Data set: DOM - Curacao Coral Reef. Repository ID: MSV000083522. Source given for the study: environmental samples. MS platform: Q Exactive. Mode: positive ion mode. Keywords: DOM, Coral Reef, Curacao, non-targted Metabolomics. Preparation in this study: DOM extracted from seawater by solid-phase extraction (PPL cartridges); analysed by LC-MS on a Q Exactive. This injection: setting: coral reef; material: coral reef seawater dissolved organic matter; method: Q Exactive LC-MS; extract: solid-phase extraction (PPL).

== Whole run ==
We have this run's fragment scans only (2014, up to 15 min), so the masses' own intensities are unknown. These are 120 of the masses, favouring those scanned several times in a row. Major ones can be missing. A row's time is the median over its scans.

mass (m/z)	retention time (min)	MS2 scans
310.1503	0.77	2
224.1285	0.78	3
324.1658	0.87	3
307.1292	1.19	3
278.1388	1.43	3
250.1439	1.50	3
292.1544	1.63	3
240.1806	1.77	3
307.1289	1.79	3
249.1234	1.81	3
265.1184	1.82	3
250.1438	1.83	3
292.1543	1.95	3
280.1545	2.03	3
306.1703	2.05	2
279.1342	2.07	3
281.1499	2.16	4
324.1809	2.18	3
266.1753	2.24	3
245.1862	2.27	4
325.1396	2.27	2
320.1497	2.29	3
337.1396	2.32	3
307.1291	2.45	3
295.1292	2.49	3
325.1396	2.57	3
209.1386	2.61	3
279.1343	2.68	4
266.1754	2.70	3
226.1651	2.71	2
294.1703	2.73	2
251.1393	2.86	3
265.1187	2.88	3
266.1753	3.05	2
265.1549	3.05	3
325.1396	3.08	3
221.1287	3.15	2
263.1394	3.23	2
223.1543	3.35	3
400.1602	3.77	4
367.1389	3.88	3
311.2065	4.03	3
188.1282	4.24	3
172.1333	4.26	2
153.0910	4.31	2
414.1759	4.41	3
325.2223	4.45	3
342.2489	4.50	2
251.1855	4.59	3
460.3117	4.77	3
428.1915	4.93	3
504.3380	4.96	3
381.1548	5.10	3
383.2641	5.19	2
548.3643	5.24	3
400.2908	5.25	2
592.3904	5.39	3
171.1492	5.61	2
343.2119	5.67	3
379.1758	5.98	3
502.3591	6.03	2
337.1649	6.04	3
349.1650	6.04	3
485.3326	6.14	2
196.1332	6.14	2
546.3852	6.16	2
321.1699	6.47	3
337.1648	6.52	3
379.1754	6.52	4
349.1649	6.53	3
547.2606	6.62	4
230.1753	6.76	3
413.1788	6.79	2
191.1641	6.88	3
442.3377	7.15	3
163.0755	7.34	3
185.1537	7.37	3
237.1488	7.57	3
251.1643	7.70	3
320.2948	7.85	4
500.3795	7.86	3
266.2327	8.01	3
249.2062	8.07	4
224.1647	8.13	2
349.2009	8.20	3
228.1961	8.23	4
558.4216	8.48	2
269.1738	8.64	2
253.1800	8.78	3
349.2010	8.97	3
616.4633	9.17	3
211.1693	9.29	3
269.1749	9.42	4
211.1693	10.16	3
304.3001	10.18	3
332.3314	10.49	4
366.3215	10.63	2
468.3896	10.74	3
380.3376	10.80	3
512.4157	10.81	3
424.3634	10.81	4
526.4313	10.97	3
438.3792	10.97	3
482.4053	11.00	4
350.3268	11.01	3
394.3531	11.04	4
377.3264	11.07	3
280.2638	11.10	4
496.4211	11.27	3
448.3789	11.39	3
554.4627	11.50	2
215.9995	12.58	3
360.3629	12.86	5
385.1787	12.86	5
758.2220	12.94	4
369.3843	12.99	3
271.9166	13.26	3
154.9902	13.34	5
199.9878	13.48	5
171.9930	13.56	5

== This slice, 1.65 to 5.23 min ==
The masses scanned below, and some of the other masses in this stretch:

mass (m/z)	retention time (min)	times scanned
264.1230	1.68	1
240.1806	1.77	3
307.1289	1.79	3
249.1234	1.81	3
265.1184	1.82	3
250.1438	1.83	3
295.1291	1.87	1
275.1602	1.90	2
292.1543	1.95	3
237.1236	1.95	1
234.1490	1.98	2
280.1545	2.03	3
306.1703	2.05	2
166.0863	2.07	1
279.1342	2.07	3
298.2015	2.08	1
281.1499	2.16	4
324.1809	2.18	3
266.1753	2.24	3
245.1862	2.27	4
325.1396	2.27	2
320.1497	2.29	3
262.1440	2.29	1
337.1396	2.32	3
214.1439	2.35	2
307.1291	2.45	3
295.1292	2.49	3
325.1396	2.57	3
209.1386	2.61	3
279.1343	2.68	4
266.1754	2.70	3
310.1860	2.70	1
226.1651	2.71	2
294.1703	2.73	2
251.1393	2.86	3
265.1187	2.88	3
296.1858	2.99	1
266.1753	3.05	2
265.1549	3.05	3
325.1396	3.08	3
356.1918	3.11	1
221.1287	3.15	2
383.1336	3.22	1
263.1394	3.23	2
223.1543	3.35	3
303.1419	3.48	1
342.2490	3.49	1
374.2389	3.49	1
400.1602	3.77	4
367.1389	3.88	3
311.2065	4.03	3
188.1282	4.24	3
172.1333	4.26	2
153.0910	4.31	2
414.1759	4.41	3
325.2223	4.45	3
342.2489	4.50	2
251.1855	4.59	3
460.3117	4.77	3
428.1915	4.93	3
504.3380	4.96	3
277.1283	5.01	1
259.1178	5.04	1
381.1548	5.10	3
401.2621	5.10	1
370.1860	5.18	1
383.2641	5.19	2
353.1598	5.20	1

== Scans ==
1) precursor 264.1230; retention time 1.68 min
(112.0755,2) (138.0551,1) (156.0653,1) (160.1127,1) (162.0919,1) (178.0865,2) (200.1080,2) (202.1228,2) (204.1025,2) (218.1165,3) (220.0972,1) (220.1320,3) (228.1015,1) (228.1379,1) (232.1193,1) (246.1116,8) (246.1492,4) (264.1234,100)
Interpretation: Ion formula C14H18NO4+; adduct and structure open.
Peaks:
- 112.0755 = C6H10NO+
- 138.0551 = C7H8NO2+
- 156.0653 = C7H10NO3+
- 160.1127 = C11H14N+
- 162.0919 = C10H12NO+
- 178.0865 = C10H12NO2+ (loss of C4H6O2)
- 202.1228 = C13H16NO+ (loss of CH2O3)
- 204.1025 = C12H14NO2+ (loss of C2H4O2)
- 220.0972 = C12H14NO3+ (loss of C2H4O)
- 228.1015 = C14H14NO2+ (loss of 2 H2O)
- 246.1116 = C14H16NO3+ (loss of H2O)
- 264.1234 = C14H18NO4+ precursor

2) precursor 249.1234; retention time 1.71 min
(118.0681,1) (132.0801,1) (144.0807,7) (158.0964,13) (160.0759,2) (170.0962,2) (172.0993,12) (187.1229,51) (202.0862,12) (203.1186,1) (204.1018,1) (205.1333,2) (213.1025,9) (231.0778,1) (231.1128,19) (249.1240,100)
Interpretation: Ion C13H17N2O3+, likely [M+H]+ of C13H16N2O3; structure open.
Peaks:
- 144.0807 = C10H10N+
- 158.0964 = C11H12N+ (loss of C2H5NO3)
- 160.0759 = C10H10NO+ (loss of C3H7NO2)
- 170.0962 = C12H12N+ (loss of CH5NO3)
- 172.0993 = C11H12N2+•
- 187.1229 = C12H15N2+ (loss of CH2O3)
- 202.0862 = C12H12NO2+ (loss of CH5NO)
- 213.1025 = C13H13N2O+ (loss of 2 H2O)
- 231.1128 = C13H15N2O2+ (loss of H2O)
- 249.1240 = C13H17N2O3+ precursor

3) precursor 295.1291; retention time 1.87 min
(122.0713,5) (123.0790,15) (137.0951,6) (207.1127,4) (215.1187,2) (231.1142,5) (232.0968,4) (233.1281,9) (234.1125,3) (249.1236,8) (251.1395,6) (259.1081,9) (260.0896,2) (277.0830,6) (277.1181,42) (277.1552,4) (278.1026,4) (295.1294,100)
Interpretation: Ion formula C14H19N2O5+; adduct and structure open.
Peaks:
- 137.0951 = C9H13O+
- 207.1127 = C11H15N2O2+ (loss of C3H4O3)
- 215.1187 = C13H15N2O+ (loss of CH4O4)
- 232.0968 = C13H14NO3+ (loss of CH5NO2)
- 233.1281 = C13H17N2O2+ (loss of CH2O3)
- 234.1125 = C13H16NO3+ (loss of CH3NO2)
- 249.1236 = C13H17N2O3+ (loss of CH2O2)
- 251.1395 = C13H19N2O3+ (loss of CO2)
- 259.1081 = C14H15N2O3+ (loss of 2 H2O)
- 277.1181 = C14H17N2O4+ (loss of H2O)
- 278.1026 = C14H16NO5+ (loss of NH3)
- 295.1294 = C14H19N2O5+ precursor

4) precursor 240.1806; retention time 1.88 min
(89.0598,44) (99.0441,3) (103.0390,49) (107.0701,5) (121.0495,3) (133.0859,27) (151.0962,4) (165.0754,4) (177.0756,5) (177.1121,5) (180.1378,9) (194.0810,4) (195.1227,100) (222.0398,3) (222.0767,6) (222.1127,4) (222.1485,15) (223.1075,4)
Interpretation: Ion C10H26NO5+, likely [M+NH4]+ of C10H22O5; structure open. Class: Organooxygen compounds.
Possible structures for C10H22O5 [M+NH4]+ (probability):
- 3,6,9,12-Tetraoxatetradecan-1-ol, CCOCCOCCOCCOCCO 0.43
- other 0.57
Peaks:
- 89.0598 = C4H9O2+
- 103.0390 = C4H7O3+
- 107.0701 = C4H11O3+
- 177.1121 = C8H17O4+
- 195.1227 = C8H19O5+ (loss of C2H7N)

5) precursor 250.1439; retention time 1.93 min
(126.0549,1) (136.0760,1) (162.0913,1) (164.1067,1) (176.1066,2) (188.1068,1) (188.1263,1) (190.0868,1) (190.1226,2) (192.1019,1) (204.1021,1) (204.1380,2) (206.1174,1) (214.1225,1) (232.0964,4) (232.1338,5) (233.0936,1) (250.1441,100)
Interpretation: Ion formula C14H20NO3+; adduct and structure open.
Peaks:
- 126.0549 = C6H8NO2+
- 136.0760 = C8H10NO+
- 162.0913 = C10H12NO+ (loss of C4H8O2)
- 164.1067 = C10H14NO+ (loss of C4H6O2)
- 176.1066 = C11H14NO+ (loss of C3H6O2)
- 188.1068 = C12H14NO+ (loss of C2H6O2)
- 190.0868 = C11H12NO2+ (loss of C3H8O)
- 190.1226 = C12H16NO+ (loss of C2H4O2)
- 192.1019 = C11H14NO2+ (loss of C3H6O)
- 204.1021 = C12H14NO2+ (loss of C2H6O)
- 204.1380 = C13H18NO+ (loss of CH2O2)
- 206.1174 = C12H16NO2+ (loss of C2H4O)
- 214.1225 = C14H16NO+ (loss of 2 H2O)
- 232.1338 = C14H18NO2+ (loss of H2O)
- 250.1441 = C14H20NO3+ precursor

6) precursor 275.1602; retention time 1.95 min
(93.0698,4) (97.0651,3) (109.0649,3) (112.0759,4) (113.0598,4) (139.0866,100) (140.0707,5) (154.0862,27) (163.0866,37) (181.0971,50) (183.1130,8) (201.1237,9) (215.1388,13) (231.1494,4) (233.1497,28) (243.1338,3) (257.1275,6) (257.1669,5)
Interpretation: Ion formula C12H23N2O5+; adduct and structure open.
Peaks:
- 112.0759 = C6H10NO+
- 139.0866 = C7H11N2O+
- 140.0707 = C7H10NO2+
- 154.0862 = C8H12NO2+
- 163.0866 = C9H11N2O+
- 181.0971 = C9H13N2O2+
- 183.1130 = C9H15N2O2+ (loss of C3H8O3)
- 201.1237 = C9H17N2O3+ (loss of C3H6O2)
- 215.1388 = C10H19N2O3+ (loss of C2H4O2)
- 233.1497 = C10H21N2O4+ (loss of C2H2O)

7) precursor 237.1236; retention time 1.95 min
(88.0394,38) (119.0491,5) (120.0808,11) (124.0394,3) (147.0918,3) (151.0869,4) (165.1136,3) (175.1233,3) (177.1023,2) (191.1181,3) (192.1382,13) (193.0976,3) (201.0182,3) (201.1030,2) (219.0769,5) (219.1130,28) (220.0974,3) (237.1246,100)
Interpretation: Ion formula C12H17N2O3+; adduct and structure open.
Peaks:
- 88.0394 = C3H6NO2+
- 119.0491 = C8H7O+
- 120.0808 = C8H10N+
- 124.0394 = C6H6NO2+
- 147.0918 = C9H11N2+ (loss of C3H6O3)
- 151.0869 = C8H11N2O+ (loss of C4H6O2)
- 175.1233 = C11H15N2+ (loss of CH2O3)
- 177.1023 = C10H13N2O+ (loss of C2H4O2)
- 191.1181 = C11H15N2O+ (loss of CH2O2)
- 193.0976 = C10H13N2O2+ (loss of C2H4O)
- 201.1030 = C12H13N2O+ (loss of 2 H2O)
- 219.1130 = C12H15N2O2+ (loss of H2O)
- 220.0974 = C12H14NO3+ (loss of NH3)
- 237.1246 = C12H17N2O3+ precursor

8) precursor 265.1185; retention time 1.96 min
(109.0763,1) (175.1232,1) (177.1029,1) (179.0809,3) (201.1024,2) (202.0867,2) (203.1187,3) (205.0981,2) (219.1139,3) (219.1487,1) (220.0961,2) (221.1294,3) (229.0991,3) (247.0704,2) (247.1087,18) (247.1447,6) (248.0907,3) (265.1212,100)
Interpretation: Losses from the precursor: NH3 to 248.0907, H2O to 247.1087, CO2 to 221.1294, CH2O2 to 219.1139. Fragments with one fitting formula: 109.0763 C6H9N2+.

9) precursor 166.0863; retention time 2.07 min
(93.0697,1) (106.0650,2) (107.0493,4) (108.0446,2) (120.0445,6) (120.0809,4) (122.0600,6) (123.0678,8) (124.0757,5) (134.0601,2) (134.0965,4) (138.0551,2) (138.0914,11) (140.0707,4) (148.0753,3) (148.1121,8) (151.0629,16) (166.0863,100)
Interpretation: Ion formula C9H12NO2+; adduct and structure open.
Peaks:
- 93.0697 = C7H9+ (loss of C2H3NO2)
- 106.0650 = C7H8N+ (loss of C2H4O2)
- 107.0493 = C7H7O+ (loss of C2H5NO)
- 108.0446 = C6H6NO+ (loss of C3H6O)
- 120.0445 = C7H6NO+ (loss of C2H6O)
- 120.0809 = C8H10N+ (loss of CH2O2)
- 122.0600 = C7H8NO+ (loss of C2H4O)
- 123.0678 = C7H9NO+•
- 124.0757 = C7H10NO+ (loss of C2H2O)
- 134.0601 = C8H8NO+ (loss of CH4O)
- 138.0551 = C7H8NO2+ (loss of C2H4)
- 138.0914 = C8H12NO+ (loss of CO)
- 140.0707 = C7H10NO2+ (loss of C2H2)
- 148.0753 = C9H10NO+ (loss of H2O)
- 151.0629 = C8H9NO2+•
- 166.0863 = C9H12NO2+ precursor

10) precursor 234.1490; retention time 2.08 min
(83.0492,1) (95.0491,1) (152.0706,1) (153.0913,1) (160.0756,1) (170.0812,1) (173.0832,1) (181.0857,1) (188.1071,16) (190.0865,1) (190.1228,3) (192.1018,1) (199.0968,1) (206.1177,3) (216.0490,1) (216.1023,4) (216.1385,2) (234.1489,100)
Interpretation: Ion formula C14H20NO2+; adduct and structure open.
Peaks:
- 83.0492 = C5H7O+
- 95.0491 = C6H7O+
- 152.0706 = C8H10NO2+ (loss of C6H10)
- 153.0913 = C9H13O2+ (loss of C5H7N)
- 188.1071 = C12H14NO+ (loss of C2H6O)
- 190.0865 = C11H12NO2+ (loss of C3H8)
- 190.1228 = C12H16NO+ (loss of C2H4O)
- 192.1018 = C11H14NO2+ (loss of C3H6)
- 206.1177 = C12H16NO2+ (loss of C2H4)
- 216.1385 = C14H18NO+ (loss of H2O)
- 234.1489 = C14H20NO2+ precursor

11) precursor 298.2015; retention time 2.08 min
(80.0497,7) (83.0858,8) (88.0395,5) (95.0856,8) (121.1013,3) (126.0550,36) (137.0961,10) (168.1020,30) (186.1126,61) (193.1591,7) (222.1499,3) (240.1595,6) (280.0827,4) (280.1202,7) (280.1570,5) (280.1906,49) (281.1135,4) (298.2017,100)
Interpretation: Ion formula C16H28NO4+; adduct and structure open.
Peaks:
- 80.0497 = C5H6N+
- 83.0858 = C6H11+
- 88.0395 = C3H6NO2+
- 95.0856 = C7H11+
- 121.1013 = C9H13+
- 126.0550 = C6H8NO2+
- 137.0961 = C9H13O+
- 168.1020 = C9H14NO2+
- 186.1126 = C9H16NO3+
- 193.1591 = C13H21O+
- 240.1595 = C13H22NO3+ (loss of C3H6O)
- 280.1906 = C16H26NO3+ (loss of H2O)
- 298.2017 = C16H28NO4+ precursor

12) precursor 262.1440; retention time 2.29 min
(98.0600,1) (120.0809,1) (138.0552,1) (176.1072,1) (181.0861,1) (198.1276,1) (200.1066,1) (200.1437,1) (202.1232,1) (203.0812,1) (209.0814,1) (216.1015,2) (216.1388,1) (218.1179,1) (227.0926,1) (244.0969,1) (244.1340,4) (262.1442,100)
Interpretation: Ion C15H20NO3+, likely [M+H]+ of C15H19NO3; structure open.
Possible structures for C15H19NO3 [M+H]+ (probability):
- O=C1C=C2C(CCN3C(=O)CC4CCCCC243)CO1 0.18
- CC1=C2CC34OC3(C)CC3NC34C(C)CC2OC1=O 0.05
- other 0.77
Peaks:
- 98.0600 = C5H8NO+
- 120.0809 = C8H10N+
- 138.0552 = C7H8NO2+
- 176.1072 = C11H14NO+ (loss of C4H6O2)
- 181.0861 = C10H13O3+ (loss of C5H7N)
- 198.1276 = C14H16N+ (loss of CH2O2 + H2O)
- 200.1066 = C13H14NO+ (loss of C2H6O2)
- 200.1437 = C14H18N+ (loss of CH2O3)
- 202.1232 = C13H16NO+ (loss of C2H4O2)
- 216.1015 = C13H14NO2+ (loss of C2H6O)
- 216.1388 = C14H18NO+ (loss of CH2O2)
- 218.1179 = C13H16NO2+ (loss of C2H4O)
- 244.1340 = C15H18NO2+ (loss of H2O)
- 262.1442 = C15H20NO3+ precursor

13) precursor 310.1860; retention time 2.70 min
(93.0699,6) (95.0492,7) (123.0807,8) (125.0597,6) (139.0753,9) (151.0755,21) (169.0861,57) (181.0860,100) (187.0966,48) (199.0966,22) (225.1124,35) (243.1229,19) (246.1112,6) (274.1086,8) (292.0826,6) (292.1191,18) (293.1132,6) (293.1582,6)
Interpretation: Candidate ion formulas, none certain: C13H28NO7+, score 0.79. If right, neutral C13H24O7, [M+NH4]+. Under C13H28NO7+: fragment formulas: 243.1229 C12H19O5+, 225.1124 C12H17O4+, 199.0966 C10H15O4+, 181.0860 C10H13O3+, 169.0861 C9H13O3+, 151.0755 C9H11O2+, 139.0753 C8H11O2+, 125.0597 C7H9O2+, 123.0807 C8H11O+, 95.0492 C6H7O+, 93.0699 C7H9+.

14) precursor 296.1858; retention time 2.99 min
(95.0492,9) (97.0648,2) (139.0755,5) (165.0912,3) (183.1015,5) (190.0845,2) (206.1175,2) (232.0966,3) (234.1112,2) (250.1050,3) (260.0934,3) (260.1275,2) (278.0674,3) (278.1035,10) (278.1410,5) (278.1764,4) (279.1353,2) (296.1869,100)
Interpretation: Tentative composition C16H26NO4+.

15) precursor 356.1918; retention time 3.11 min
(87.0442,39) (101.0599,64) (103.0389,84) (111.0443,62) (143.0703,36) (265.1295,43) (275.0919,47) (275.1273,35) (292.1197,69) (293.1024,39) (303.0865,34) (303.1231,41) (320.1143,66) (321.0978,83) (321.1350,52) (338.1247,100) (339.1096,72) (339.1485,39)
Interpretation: Tentative composition C14H30NO9+. A better scan would help confirm this. Some main peaks are unassigned, so the spectrum may be mixed.

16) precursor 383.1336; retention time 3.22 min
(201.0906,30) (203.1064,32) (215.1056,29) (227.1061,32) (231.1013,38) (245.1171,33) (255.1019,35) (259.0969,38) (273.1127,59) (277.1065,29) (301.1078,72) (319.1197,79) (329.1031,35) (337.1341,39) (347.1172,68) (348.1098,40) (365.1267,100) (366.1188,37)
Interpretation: Not annotated.

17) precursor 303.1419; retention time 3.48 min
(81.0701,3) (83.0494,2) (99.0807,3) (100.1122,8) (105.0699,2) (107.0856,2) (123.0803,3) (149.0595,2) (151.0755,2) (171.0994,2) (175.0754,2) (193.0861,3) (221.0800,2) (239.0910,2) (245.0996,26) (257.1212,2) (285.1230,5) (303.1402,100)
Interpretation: Ion C12H24NaO7+, likely [M+Na]+ of C12H24O7; structure open. This ion alone may not settle the call.
Peaks:
- 81.0701 = C6H9+
- 83.0494 = C5H7O+
- 99.0807 = C6H11O+
- 105.0699 = C8H9+
- 107.0856 = C8H11+
- 123.0803 = C8H11O+
- 149.0595 = C9H9O2+
- 151.0755 = C9H11O2+
- 171.0994 = C7H16NaO3+
- 175.0754 = C11H11O2+
- 193.0861 = C11H13O3+
- 245.0996 = C9H18NaO6+ (loss of C3H6O)
- 303.1402 = C12H24NaO7+ precursor

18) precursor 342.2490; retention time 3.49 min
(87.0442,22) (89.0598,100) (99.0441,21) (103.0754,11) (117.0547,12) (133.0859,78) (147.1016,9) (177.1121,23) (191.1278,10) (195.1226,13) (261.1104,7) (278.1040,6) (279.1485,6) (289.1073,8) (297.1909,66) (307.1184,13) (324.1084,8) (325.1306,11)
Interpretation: Ion C15H36NO7+, likely [M+NH4]+ of C15H32O7; structure open.
Peaks:
- 87.0442 = C4H7O2+
- 89.0598 = C4H9O2+
- 99.0441 = C5H7O2+
- 103.0754 = C5H11O2+
- 117.0547 = C5H9O3+
- 133.0859 = C6H13O3+
- 147.1016 = C7H15O3+
- 177.1121 = C8H17O4+
- 195.1226 = C8H19O5+
- 297.1909 = C13H29O7+ (loss of C2H7N)

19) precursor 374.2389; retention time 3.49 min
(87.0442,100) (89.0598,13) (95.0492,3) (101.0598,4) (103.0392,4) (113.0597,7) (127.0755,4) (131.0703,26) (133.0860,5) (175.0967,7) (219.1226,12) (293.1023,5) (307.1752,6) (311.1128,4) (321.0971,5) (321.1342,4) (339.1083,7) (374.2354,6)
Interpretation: Fragments with one fitting formula: 133.0860 C6H13O3+, 131.0703 C6H11O3+, 113.0597 C6H9O2+, 89.0598 C4H9O2+, 87.0442 C4H7O2+.

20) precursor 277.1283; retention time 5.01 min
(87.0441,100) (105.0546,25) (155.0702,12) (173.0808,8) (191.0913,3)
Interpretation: Tentatively 3R-[3R-(3R-Hydroxybutyryloxy)-butyryloxy)buteric acid, CC(O)CC(=O)OC(C)CC(=O)OC(C)CC(=O)O (C12H20O7, [M+H]+).
Possible structures for C12H20O7 [M+H]+ (probability):
- 3R-[3R-(3R-Hydroxybutyryloxy)-butyryloxy)buteric acid, CC(O)CC(=O)OC(C)CC(=O)OC(C)CC(=O)O 0.54
- other 0.46
Peaks:
- 87.0441 = C4H7O2+
- 105.0546 = C4H9O3+
- 155.0702 = C8H11O3+
- 173.0808 = C8H13O4+

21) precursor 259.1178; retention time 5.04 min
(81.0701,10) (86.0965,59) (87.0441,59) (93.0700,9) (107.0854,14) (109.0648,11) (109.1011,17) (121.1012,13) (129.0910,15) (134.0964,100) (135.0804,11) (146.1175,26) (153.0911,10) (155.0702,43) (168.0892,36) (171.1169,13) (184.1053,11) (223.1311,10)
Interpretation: Fragments with one fitting formula: 155.0702 C8H11O3+, 153.0911 C9H13O2+, 135.0804 C9H11O+, 134.0964 C9H12N+, 129.0910 C7H13O2+, 121.1012 C9H13+, 109.1011 C8H13+, 109.0648 C7H9O+, 107.0854 C8H11+, 93.0700 C7H9+, 87.0441 C4H7O2+, 86.0965 C5H12N+, 81.0701 C6H9+.

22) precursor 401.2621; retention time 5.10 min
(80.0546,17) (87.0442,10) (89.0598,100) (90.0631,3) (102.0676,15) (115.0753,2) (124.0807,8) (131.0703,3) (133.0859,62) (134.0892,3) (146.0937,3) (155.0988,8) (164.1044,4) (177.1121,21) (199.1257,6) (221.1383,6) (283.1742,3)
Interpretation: Fragments with one fitting formula: 133.0859 C6H13O3+, 89.0598 C4H9O2+, 87.0442 C4H7O2+.

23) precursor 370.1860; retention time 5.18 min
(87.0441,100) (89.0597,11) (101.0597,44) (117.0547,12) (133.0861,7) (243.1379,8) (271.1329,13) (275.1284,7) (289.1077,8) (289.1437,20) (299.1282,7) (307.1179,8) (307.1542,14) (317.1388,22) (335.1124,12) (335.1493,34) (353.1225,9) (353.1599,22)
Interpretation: Ion C18H28NO7+, likely [M+NH4]+ of C18H24O7; structure open.
Peaks:
- 87.0441 = C4H7O2+
- 89.0597 = C4H9O2+
- 101.0597 = C5H9O2+
- 117.0547 = C5H9O3+
- 133.0861 = C6H13O3+
- 243.1379 = C16H19O2+
- 271.1329 = C17H19O3+
- 275.1284 = C16H19O4+
- 289.1077 = C16H17O5+
- 289.1437 = C17H21O4+
- 299.1282 = C18H19O4+
- 307.1179 = C16H19O6+
- 307.1542 = C17H23O5+ (loss of CH5NO2)
- 317.1388 = C18H21O5+ (loss of 2 H2O + NH3)
- 335.1493 = C18H23O6+ (loss of H2O + NH3)
- 353.1599 = C18H25O7+ (loss of NH3)

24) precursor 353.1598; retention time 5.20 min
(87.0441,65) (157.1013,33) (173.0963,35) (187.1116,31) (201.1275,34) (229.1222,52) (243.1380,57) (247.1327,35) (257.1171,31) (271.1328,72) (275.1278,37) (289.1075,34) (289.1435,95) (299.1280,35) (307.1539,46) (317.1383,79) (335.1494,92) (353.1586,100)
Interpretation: Appears at about the same time as scan 23, and the two masses fit one molecule, C18H24O7, as [M+NH4]+ there and [M+H]+ here. So this ion is probably C18H25O7+.
Peaks:
- 87.0441 = C4H7O2+
- 157.1013 = C12H13+
- 173.0963 = C12H13O+
- 187.1116 = C13H15O+
- 201.1275 = C14H17O+
- 229.1222 = C15H17O2+
- 243.1380 = C16H19O2+
- 247.1327 = C15H19O3+
- 257.1171 = C16H17O3+
- 271.1328 = C17H19O3+
- 275.1278 = C16H19O4+ (loss of C2H6O3)
- 289.1075 = C16H17O5+
- 289.1435 = C17H21O4+ (loss of CH2O2 + H2O)
- 299.1280 = C18H19O4+ (loss of 3 H2O)
- 307.1539 = C17H23O5+ (loss of CH2O2)
- 317.1383 = C18H21O5+ (loss of 2 H2O)
- 335.1494 = C18H23O6+ (loss of H2O)
- 353.1586 = C18H25O7+ precursor

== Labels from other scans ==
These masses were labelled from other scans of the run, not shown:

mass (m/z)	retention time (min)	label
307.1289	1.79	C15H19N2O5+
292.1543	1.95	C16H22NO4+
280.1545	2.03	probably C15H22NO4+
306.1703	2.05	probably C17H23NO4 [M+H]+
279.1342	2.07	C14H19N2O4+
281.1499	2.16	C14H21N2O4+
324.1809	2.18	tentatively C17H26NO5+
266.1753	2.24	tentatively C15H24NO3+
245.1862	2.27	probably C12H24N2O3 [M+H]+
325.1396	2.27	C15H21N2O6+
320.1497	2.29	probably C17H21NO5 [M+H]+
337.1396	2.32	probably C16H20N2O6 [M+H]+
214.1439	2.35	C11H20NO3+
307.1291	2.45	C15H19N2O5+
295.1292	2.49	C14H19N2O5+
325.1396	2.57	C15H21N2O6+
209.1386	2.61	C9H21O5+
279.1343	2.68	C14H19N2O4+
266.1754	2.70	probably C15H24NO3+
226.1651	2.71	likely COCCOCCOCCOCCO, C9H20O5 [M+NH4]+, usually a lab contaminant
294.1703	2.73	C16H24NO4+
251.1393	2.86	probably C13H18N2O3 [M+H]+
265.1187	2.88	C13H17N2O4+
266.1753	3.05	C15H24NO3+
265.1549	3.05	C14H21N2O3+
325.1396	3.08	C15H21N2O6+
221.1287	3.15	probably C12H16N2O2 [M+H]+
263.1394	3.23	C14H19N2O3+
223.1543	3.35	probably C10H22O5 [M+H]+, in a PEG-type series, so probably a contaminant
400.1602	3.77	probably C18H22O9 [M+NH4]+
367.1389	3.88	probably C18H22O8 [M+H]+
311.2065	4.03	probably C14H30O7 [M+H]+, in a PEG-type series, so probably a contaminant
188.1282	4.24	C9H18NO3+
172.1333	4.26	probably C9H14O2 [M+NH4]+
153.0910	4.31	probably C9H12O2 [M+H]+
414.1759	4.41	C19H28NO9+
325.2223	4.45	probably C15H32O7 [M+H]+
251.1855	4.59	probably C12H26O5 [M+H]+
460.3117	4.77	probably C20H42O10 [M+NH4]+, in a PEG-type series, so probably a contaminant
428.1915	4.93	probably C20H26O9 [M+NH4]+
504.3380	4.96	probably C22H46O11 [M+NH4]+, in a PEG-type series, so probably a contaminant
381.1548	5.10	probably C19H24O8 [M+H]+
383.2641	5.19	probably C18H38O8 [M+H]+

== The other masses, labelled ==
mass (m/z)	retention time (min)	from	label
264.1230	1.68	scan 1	C14H18NO4+
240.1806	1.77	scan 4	probably C10H22O5 [M+NH4]+
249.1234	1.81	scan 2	probably C13H16N2O3 [M+H]+
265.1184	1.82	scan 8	unknown
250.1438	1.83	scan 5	C14H20NO3+
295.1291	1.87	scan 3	C14H19N2O5+
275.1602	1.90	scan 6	C12H23N2O5+
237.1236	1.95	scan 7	C12H17N2O3+
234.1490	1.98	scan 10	C14H20NO2+
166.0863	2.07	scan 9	C9H12NO2+
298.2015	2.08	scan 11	C16H28NO4+
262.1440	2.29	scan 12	probably C15H19NO3 [M+H]+
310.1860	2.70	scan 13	unknown
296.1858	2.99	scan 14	tentatively C16H26NO4+
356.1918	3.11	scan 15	tentatively C14H30NO9+ (the spectrum may be mixed)
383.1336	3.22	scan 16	unknown
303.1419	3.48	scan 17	probably C12H24O7 [M+Na]+
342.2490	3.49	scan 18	probably C15H32O7 [M+NH4]+
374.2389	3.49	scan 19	unknown
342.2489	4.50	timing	probably [M+NH4]+ of the molecule that gives 325.2223 (C15H32O7)
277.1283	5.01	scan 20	tentatively 3R-[3R-(3R-Hydroxybutyryloxy)-butyryloxy)buteric acid, C12H20O7 [M+H]+
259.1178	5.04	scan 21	unknown
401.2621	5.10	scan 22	unknown
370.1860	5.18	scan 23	probably C18H24O7 [M+NH4]+
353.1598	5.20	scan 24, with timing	probably [M+H]+ of the molecule that gives 370.1860 (C18H24O7)

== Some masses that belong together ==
- At 4.45 min, 2 masses probably come from one molecule, C15H32O7: 325.2223 [M+H]+ and 342.2489 [M+NH4]+.
- At 5.18 min, 2 masses probably come from one molecule, C18H24O7: 370.1860 [M+NH4]+ and 353.1598 [M+H]+.